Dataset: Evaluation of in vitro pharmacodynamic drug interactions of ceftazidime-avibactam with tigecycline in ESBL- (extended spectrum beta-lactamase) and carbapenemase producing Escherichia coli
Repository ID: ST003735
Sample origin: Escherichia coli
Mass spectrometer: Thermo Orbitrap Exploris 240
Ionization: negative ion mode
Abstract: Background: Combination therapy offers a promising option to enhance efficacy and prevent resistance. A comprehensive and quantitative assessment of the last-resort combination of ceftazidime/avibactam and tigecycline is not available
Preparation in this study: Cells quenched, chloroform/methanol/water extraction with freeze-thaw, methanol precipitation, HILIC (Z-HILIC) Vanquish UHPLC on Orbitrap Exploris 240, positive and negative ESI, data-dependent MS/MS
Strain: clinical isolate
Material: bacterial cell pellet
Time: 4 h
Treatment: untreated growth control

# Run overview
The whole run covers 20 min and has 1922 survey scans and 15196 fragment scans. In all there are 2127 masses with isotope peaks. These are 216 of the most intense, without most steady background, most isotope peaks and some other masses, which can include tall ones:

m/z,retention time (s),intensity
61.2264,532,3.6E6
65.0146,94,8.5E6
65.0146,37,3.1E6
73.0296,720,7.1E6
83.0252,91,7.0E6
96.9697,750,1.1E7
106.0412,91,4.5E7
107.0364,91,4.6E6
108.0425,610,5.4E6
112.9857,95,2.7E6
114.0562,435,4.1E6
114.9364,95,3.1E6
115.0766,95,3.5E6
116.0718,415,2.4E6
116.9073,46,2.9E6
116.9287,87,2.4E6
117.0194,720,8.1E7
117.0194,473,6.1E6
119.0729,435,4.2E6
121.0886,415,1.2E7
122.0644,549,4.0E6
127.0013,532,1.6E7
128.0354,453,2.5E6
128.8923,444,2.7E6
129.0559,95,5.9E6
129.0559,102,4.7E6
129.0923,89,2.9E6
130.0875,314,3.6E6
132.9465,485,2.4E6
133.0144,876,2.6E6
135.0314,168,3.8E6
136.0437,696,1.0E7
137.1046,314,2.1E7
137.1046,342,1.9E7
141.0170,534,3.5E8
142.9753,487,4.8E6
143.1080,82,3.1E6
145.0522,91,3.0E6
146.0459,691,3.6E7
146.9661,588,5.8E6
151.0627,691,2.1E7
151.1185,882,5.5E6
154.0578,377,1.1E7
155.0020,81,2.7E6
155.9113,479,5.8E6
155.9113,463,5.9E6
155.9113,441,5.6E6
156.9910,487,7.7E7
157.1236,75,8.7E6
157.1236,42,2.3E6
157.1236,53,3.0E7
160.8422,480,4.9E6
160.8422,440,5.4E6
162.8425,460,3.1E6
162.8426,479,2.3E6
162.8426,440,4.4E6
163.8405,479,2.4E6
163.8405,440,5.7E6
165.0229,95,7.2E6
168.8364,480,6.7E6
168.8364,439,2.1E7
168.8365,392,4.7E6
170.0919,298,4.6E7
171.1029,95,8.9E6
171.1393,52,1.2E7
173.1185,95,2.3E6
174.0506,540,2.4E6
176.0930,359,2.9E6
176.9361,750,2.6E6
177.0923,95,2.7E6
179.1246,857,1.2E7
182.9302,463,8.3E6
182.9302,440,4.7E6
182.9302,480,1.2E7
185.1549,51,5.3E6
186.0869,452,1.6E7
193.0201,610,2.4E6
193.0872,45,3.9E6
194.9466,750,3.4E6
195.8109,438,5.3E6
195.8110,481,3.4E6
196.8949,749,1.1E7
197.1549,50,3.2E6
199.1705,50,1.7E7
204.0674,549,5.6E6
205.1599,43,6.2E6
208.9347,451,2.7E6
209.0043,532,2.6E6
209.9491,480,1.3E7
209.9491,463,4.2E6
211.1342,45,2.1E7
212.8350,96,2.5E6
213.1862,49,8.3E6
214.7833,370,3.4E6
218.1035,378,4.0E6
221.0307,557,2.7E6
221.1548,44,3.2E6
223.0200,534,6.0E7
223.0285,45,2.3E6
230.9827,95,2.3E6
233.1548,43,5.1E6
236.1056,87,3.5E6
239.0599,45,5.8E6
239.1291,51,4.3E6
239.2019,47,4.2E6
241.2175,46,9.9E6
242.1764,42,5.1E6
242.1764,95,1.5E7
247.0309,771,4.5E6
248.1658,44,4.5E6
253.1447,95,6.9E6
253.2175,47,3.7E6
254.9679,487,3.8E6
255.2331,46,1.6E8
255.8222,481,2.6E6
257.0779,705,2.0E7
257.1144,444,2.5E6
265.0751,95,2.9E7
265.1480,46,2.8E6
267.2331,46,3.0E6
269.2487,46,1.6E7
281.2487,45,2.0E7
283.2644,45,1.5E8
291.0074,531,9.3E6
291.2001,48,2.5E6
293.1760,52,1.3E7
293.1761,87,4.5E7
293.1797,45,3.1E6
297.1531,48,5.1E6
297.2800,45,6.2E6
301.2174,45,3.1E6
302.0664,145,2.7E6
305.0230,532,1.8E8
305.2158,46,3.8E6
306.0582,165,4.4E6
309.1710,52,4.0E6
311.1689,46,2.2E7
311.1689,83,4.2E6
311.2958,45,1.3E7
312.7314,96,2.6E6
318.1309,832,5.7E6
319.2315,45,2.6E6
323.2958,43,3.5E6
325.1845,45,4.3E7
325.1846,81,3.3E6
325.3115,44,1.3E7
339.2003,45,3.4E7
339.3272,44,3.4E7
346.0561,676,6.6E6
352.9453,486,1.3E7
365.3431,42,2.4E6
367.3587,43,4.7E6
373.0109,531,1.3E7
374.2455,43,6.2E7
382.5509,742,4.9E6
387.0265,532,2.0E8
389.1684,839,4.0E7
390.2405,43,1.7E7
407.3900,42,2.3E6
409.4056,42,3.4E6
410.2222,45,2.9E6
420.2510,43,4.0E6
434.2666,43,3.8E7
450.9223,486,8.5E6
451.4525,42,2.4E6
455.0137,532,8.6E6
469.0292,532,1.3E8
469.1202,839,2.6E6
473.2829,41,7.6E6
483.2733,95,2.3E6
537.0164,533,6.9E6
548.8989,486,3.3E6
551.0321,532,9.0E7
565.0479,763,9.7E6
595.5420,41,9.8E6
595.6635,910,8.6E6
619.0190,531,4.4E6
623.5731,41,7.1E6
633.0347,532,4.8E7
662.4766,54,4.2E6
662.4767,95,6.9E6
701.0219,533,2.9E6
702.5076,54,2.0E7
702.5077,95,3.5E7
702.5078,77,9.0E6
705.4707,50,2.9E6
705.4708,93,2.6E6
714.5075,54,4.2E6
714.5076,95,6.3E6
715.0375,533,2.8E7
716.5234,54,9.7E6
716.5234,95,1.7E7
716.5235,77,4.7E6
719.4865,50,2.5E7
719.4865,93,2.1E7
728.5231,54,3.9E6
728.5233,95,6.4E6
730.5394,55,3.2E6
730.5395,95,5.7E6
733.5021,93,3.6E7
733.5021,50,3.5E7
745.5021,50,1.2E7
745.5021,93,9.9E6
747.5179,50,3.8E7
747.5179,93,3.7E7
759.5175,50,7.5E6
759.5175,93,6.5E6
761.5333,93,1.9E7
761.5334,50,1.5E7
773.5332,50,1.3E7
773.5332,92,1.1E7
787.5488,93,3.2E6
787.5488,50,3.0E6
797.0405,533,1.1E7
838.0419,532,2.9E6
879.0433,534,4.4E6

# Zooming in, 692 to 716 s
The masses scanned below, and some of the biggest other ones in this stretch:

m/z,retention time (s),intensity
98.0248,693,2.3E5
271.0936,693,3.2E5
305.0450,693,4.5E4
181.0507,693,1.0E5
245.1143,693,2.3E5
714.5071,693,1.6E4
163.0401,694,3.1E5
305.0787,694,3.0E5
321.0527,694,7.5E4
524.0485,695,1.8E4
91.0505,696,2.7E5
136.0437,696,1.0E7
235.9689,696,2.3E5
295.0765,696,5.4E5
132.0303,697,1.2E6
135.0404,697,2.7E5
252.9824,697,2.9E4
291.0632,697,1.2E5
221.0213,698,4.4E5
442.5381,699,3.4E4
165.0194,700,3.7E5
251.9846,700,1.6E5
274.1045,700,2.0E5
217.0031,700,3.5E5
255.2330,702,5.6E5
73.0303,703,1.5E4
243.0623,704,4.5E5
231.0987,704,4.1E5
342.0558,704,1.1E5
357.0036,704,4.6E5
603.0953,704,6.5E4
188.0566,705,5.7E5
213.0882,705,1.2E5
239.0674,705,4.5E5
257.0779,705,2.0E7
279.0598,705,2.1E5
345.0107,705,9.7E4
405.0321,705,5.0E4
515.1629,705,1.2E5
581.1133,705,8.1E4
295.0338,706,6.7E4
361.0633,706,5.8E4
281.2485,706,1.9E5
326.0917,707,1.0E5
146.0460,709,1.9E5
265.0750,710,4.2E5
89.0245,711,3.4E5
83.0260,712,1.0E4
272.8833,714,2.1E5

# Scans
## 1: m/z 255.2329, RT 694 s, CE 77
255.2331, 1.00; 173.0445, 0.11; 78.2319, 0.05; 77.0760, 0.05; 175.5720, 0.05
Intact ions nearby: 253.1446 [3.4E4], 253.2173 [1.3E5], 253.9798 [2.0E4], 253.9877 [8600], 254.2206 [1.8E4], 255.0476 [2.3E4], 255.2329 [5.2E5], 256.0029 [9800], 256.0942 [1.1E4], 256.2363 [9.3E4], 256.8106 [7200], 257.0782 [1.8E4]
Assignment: The ion is C16H31O2-. This scan alone may not settle the call.

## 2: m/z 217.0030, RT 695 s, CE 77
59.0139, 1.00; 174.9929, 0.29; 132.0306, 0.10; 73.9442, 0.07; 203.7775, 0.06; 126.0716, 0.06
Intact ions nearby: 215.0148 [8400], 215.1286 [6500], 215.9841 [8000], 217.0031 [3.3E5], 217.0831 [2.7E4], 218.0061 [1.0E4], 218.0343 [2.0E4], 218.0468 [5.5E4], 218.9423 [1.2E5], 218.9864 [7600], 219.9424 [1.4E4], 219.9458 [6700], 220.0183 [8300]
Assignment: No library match. Candidate ion formulas, none certain: C4H11O6P2- 0.13. Neutral losses: C2H2O to 174.9929.

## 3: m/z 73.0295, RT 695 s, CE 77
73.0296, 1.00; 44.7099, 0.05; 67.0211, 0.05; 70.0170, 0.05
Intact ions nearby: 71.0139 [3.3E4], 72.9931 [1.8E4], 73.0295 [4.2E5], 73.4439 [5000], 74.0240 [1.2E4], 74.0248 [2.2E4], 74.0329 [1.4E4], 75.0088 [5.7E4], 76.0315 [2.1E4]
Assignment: Ion formula probably C3H5O2-. This scan alone may not settle the call.

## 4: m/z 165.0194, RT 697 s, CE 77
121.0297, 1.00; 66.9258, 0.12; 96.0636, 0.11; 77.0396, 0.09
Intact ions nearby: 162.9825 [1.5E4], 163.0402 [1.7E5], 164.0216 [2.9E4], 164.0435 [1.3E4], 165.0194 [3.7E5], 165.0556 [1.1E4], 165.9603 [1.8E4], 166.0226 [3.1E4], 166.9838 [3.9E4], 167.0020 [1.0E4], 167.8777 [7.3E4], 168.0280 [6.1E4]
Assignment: Likely formula C8H6O4 ([M-H]-, ion C8H5O4-). Confidence 0.98.
Assigned peaks: 77.0396 C6H5- (loss of C2O4); 121.0297 C7H5O2- (loss of CO2)
Possible structures for C8H6O4 [M-H]- (probability): Terephthalic acid, O=C(O)c1ccc(C(=O)O)cc1 41%; other 59%

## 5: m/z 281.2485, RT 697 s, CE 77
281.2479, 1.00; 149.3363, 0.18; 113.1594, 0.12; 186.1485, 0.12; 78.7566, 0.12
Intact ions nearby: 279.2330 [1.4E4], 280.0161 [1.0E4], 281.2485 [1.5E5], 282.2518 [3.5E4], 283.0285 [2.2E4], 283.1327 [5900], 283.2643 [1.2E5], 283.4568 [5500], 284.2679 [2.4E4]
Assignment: The ion is C18H33O2-. This scan alone may not settle the call.

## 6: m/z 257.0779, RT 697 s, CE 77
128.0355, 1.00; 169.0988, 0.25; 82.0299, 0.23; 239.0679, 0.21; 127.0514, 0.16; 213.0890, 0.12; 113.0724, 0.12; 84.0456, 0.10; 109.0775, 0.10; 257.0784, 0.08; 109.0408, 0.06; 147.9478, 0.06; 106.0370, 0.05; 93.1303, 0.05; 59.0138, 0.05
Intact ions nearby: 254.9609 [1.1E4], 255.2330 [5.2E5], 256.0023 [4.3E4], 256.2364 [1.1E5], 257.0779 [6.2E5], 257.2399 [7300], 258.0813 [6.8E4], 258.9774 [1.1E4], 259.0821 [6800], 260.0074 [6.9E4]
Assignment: The ion is C10H13N2O6-. Confidence 1.00.
Assigned peaks: 59.0138 C2H3O2-; 82.0299 C4H4NO-; 84.0456 C4H6NO-; 109.0408 C5H5N2O-; 109.0775 C6H9N2-; 113.0724 C5H9N2O-; 127.0514 C5H7N2O2-; 128.0355 C5H6NO3-; 169.0988 C8H13N2O2- (loss of C2O4); 213.0890 C9H13N2O4- (loss of CO2); 239.0679 C10H11N2O5- (loss of H2O); 257.0784 C10H13N2O6- precursor

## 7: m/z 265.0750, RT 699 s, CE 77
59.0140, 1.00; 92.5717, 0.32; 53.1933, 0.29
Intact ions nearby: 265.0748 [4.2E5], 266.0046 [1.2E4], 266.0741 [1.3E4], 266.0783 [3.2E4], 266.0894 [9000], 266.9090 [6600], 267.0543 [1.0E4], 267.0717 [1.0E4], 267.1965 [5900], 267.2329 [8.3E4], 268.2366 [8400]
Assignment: The ion is C10H17O6S-. This scan alone may not settle the call. Confidence 0.92.
Assigned peaks: 59.0140 C2H3O2-

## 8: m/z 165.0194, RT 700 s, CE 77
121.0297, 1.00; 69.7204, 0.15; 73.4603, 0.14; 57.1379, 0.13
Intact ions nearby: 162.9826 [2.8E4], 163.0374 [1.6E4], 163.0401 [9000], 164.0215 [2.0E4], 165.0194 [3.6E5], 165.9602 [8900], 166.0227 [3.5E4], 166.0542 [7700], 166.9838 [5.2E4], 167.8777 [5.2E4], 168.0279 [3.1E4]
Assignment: Likely formula C8H6O4 ([M-H]-, ion C8H5O4-). This scan alone may not settle the call. Confidence 0.86.
Assigned peaks: 121.0297 C7H5O2- (loss of CO2)

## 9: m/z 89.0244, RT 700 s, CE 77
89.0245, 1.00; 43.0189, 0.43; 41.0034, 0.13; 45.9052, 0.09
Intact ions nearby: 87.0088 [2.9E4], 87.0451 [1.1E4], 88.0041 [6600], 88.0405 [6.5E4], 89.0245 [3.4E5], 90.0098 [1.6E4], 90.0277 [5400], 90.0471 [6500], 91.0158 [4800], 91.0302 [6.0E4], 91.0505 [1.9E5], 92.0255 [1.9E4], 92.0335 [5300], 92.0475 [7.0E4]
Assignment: The ion is C3H5O3-. Confidence 1.00.
Assigned peaks: 41.0034 C2HO- (loss of CH4O2); 43.0189 C2H3O- (loss of CH2O2); 89.0245 C3H5O3- precursor

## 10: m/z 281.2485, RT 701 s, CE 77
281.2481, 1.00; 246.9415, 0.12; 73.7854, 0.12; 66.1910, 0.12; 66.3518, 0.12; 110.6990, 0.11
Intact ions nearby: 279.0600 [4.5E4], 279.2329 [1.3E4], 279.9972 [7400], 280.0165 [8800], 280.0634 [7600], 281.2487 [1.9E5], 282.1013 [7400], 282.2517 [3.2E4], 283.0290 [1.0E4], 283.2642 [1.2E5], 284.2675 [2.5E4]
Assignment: The ion is C18H33O2-. This scan alone may not settle the call.

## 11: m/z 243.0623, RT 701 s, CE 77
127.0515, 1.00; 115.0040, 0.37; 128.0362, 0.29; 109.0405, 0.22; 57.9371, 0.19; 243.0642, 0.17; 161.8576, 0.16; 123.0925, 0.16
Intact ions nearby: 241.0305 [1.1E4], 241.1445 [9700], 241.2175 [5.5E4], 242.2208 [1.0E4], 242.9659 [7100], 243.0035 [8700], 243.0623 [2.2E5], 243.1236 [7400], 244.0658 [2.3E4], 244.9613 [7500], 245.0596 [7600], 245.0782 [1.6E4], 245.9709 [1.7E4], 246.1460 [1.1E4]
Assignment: The ion is C9H11N2O6-. Confidence 1.00.
Assigned peaks: 109.0405 C5H5N2O-; 115.0040 C4H3O4-; 127.0515 C5H7N2O2-; 128.0362 C5H6NO3-; 243.0642 C9H11N2O6- precursor

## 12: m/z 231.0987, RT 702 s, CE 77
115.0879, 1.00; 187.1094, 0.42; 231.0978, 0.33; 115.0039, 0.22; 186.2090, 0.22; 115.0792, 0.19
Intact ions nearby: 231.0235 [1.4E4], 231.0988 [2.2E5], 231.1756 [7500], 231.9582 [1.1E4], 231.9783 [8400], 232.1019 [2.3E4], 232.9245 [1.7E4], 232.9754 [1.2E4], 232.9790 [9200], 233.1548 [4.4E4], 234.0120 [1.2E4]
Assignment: The ion is C9H15N2O5-. Confidence 0.98.
Assigned peaks: 115.0039 C4H3O4-; 115.0879 C5H11N2O-; 187.1094 C8H15N2O3- (loss of CO2); 231.0978 C9H15N2O5- precursor

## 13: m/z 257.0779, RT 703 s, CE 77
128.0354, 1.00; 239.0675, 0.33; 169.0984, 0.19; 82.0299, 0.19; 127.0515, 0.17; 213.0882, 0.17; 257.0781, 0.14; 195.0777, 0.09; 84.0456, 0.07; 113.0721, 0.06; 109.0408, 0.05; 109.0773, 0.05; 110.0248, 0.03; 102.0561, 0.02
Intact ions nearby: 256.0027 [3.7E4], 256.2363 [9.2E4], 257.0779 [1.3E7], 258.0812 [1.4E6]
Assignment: Appears at about the same time as scan 11, and the two masses fit one molecule, C8H10N2O4, as [M+HCOO]- there and [M+CH3COO]- here. So this ion is probably C10H13N2O6-.
Assigned peaks: 82.0299 C4H4NO-; 84.0456 C4H6NO-; 109.0408 C5H5N2O-; 109.0773 C6H9N2-; 113.0721 C5H9N2O-; 127.0515 C5H7N2O2-; 128.0354 C5H6NO3-; 169.0984 C8H13N2O2- (loss of C2O4); 195.0777 C9H11N2O3- (loss of CH2O3); 213.0882 C9H13N2O4- (loss of CO2); 239.0675 C10H11N2O5- (loss of H2O); 257.0781 C10H13N2O6- precursor

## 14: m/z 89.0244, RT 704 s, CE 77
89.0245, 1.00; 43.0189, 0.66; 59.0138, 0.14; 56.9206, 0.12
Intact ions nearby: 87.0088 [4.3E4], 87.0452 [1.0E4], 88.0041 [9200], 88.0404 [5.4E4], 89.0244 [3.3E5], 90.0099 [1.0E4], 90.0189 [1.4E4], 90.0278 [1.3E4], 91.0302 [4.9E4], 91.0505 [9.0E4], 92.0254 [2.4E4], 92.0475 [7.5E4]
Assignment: The ion is C3H5O3-. Confidence 1.00.
Assigned peaks: 43.0189 C2H3O- (loss of CH2O2); 59.0138 C2H3O2- (loss of CH2O); 89.0245 C3H5O3- precursor

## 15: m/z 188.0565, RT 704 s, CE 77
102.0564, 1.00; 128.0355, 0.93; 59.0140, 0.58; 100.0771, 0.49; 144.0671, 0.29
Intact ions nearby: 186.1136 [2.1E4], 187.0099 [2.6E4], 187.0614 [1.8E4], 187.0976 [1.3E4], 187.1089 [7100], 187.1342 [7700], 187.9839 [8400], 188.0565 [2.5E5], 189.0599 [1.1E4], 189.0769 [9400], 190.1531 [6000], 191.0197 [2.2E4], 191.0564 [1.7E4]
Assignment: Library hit: N-acetyl-dl-glutamic acid; C7H11NO5; [M-H]-; CC(=O)NC(CCC(=O)O)C(=O)O.
Assigned peaks: 59.0140 C2H3O2- acetate or sugar cross-ring ion; 100.0771 C5H10NO- (loss of C2O4); 102.0564 C4H8NO2- (loss of C3H2O3); 128.0355 C5H6NO3- (piece *CC(NC(C)=O)C(=O)O); 144.0671 C6H10NO3- (loss of CO2)

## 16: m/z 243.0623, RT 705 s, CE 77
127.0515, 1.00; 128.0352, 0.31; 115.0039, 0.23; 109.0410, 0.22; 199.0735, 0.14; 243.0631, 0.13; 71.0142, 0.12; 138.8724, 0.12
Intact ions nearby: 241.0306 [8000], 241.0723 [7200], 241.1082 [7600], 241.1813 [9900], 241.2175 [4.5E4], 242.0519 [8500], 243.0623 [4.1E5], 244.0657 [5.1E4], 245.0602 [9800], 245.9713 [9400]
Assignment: The ion is C9H11N2O6-. Confidence 0.99. Class: Peptidomimetics.
Assigned peaks: 71.0142 C3H3O2-; 109.0410 C5H5N2O-; 115.0039 C4H3O4-; 127.0515 C5H7N2O2-; 128.0352 C5H6NO3-; 199.0735 C8H11N2O4- (loss of CO2); 243.0631 C9H11N2O6- precursor

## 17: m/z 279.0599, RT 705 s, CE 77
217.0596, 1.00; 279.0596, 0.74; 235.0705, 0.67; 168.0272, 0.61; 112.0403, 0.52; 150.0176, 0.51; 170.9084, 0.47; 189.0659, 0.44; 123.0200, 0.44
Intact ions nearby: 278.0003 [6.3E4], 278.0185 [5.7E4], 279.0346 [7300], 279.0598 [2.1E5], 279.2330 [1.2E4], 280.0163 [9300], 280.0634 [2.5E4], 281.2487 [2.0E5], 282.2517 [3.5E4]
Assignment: Elutes with scan 6, and together they fit one molecule, C10H14N2O6, as [M-H]- there and [M+Na-2H]- here. So this ion is probably C10H12N2NaO6-.
Assigned peaks: 112.0403 C5H6NO2-; 123.0200 C5H3N2O2-; 150.0176 C5H5NNaO3-; 168.0272 C5H7NNaO4-; 217.0596 C9H10N2NaO3- (loss of CH2O3); 235.0705 C9H12N2NaO4- (loss of CO2); 279.0596 C10H12N2NaO6- precursor

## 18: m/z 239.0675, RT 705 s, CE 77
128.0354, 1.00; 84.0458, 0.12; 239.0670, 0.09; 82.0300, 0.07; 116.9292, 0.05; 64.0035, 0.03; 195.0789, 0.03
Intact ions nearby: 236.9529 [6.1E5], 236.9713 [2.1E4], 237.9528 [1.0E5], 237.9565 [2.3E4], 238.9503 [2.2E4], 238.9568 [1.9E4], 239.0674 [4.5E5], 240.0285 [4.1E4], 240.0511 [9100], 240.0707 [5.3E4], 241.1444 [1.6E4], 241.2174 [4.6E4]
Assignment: Appears at about the same time as scan 6, and together they fit one molecule, C10H14N2O6, as [M-H]- there and [M-H-H2O]- here. That would make the ion C10H11N2O5-.
Assigned peaks: 82.0300 C4H4NO-; 84.0458 C4H6NO-; 128.0354 C5H6NO3-; 239.0670 C10H11N2O5- precursor

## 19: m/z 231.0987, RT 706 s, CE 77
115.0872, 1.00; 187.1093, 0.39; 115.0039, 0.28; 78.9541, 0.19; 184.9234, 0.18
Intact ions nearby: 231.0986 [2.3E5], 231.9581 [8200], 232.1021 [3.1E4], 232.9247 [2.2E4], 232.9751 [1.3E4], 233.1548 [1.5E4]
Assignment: The ion is C9H15N2O5-. Confidence 0.92. Class: Carboxylic acids and derivatives.
Assigned peaks: 115.0039 C4H3O4-; 115.0872 C5H11N2O-; 187.1093 C8H15N2O3- (loss of CO2)

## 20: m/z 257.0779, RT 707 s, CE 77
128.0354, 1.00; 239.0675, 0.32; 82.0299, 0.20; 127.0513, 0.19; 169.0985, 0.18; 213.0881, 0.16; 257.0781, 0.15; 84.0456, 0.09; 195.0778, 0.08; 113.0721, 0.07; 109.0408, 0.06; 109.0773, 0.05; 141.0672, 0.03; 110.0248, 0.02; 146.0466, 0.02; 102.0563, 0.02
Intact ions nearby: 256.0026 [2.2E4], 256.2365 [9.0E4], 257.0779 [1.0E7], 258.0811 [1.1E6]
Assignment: Comes out with scan 17, and the two masses fit one molecule, C10H14N2O6, as [M+Na-2H]- there and [M-H]- here. The ion is then C10H13N2O6-.
Assigned peaks: 82.0299 C4H4NO-; 84.0456 C4H6NO-; 109.0408 C5H5N2O-; 109.0773 C6H9N2-; 113.0721 C5H9N2O-; 127.0513 C5H7N2O2-; 128.0354 C5H6NO3-; 169.0985 C8H13N2O2- (loss of C2O4); 195.0778 C9H11N2O3- (loss of CH2O3); 213.0881 C9H13N2O4- (loss of CO2); 239.0675 C10H11N2O5- (loss of H2O); 257.0781 C10H13N2O6- precursor

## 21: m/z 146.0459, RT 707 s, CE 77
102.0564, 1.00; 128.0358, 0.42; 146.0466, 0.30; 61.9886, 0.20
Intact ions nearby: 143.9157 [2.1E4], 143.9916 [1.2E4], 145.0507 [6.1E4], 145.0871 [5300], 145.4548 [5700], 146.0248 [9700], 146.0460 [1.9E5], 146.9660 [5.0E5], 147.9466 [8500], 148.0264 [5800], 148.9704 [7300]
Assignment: The ion is C5H8NO4-. Confidence 1.00.
Assigned peaks: 102.0564 C4H8NO2- (loss of CO2); 128.0358 C5H6NO3- (loss of H2O); 146.0466 C5H8NO4- precursor

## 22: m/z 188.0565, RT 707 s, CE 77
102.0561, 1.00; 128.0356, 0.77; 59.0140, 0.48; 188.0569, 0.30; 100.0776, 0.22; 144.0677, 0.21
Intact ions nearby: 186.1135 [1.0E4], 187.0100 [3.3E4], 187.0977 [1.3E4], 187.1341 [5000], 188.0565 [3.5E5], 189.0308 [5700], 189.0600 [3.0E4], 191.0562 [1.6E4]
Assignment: Putatively N-acetyl-dl-glutamic acid (C7H11NO5, [M-H]-): CC(=O)NC(CCC(=O)O)C(=O)O.
Assigned peaks: 59.0140 C2H3O2- acetate or sugar cross-ring ion; 100.0776 C5H10NO- (loss of C2O4); 102.0561 C4H8NO2- (loss of C3H2O3); 128.0356 C5H6NO3- (piece *CC(NC(C)=O)C(=O)O); 144.0677 C6H10NO3- (loss of CO2); 188.0569 C7H10NO5- precursor

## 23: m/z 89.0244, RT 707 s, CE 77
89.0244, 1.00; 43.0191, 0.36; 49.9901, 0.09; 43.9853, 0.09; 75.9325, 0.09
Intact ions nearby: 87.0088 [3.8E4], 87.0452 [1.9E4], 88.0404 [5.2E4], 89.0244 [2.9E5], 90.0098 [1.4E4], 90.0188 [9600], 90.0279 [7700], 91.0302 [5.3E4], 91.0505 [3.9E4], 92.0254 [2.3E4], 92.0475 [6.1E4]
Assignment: The ion is C3H5O3-. Confidence 1.00.
Assigned peaks: 43.0191 C2H3O- (loss of CH2O2); 89.0244 C3H5O3- precursor

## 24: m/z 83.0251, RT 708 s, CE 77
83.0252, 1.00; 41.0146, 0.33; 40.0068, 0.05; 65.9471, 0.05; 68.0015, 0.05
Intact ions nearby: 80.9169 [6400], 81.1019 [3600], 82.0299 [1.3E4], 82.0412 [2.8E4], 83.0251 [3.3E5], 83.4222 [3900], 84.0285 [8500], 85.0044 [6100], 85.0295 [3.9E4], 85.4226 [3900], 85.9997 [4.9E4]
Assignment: Likely formula C3H4N2O ([M-H]-, ion C3H3N2O-). Confidence 0.98.
Assigned peaks: 68.0015 C2N2O-•; 83.0252 C3H3N2O- precursor
Possible structures for C3H4N2O [M-H]- (probability): N-cyanoacetamide, CC(=O)NC#N 43%; other 57%

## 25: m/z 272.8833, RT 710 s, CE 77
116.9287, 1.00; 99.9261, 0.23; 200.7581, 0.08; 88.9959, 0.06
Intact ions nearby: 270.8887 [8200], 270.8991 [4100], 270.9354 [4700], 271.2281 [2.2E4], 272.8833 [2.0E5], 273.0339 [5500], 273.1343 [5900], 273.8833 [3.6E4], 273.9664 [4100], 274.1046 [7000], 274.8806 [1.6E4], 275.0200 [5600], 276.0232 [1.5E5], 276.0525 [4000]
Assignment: Likely inorganic or metal-containing ion. This scan alone may not settle the call. Confidence 0.78.

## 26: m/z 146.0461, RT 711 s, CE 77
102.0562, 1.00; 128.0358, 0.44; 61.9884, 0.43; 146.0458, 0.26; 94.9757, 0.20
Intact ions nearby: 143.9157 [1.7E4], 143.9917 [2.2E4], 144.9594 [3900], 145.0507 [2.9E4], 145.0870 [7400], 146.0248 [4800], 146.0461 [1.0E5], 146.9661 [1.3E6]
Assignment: The ion is C5H8NO4-. Confidence 1.00.
Assigned peaks: 102.0562 C4H8NO2- (loss of CO2); 128.0358 C5H6NO3- (loss of H2O); 146.0458 C5H8NO4- precursor

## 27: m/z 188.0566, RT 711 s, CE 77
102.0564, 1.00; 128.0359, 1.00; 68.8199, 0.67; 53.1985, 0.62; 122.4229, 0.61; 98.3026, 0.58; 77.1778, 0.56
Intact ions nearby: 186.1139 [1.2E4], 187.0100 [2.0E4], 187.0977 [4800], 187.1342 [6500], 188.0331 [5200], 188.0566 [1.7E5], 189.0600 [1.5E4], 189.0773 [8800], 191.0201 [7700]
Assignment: The ion is C7H10NO5-. Some main peaks are unassigned, so the spectrum may be mixed.

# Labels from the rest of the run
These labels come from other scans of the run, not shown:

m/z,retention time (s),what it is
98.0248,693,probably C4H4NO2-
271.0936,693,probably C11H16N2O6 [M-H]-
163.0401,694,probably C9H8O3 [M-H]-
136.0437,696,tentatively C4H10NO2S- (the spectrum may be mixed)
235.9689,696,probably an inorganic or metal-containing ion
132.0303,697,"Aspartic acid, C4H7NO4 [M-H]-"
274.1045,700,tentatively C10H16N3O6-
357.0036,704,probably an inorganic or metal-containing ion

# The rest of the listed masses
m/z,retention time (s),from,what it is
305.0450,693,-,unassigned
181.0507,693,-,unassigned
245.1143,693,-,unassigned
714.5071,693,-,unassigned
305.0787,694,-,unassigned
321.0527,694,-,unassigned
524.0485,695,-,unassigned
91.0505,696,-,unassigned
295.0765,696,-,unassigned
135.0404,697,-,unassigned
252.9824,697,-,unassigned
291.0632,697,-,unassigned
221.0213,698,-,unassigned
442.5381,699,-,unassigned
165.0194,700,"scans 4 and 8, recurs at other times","probably C8H6O4 [M-H]- (perhaps background, or a peak's tail)"
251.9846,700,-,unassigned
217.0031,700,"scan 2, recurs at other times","unassigned (perhaps background, or a peak's tail)"
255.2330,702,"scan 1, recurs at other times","probably C16H31O2- (perhaps background, or a peak's tail)"
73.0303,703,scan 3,tentatively C3H5O2-
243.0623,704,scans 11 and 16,C9H11N2O6-
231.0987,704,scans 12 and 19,C9H15N2O5-
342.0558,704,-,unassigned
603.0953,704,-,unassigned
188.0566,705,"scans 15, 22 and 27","putatively N-acetyl-dl-glutamic acid, C7H11NO5 [M-H]-"
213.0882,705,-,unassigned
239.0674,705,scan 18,C10H11N2O5-
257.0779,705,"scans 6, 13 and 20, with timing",probably [M-H]- of the molecule that gives 279.0598 (C10H14N2O6)
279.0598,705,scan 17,probably C10H14N2O6 [M+Na-2H]-
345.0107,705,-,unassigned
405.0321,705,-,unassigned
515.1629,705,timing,probably [2M-H]- of the molecule that gives 279.0598 (C10H14N2O6)
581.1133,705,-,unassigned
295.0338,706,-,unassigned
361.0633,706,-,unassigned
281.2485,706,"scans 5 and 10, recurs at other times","probably C18H33O2- (perhaps background, or a peak's tail)"
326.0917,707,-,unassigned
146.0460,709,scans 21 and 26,C5H8NO4-
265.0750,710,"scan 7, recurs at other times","probably C10H17O6S- (perhaps background, or a peak's tail)"
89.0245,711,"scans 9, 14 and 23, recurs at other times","C3H5O3- (perhaps background, or a peak's tail)"
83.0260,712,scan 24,probably C3H4N2O [M-H]-
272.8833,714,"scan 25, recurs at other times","probably an inorganic or metal-containing ion (perhaps background, or a peak's tail)"

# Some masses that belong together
- At 705 s, 3 masses probably come from one molecule, C10H14N2O6: 279.0598 [M+Na-2H]-, 257.0779 [M-H]- and 515.1629 [2M-H]-.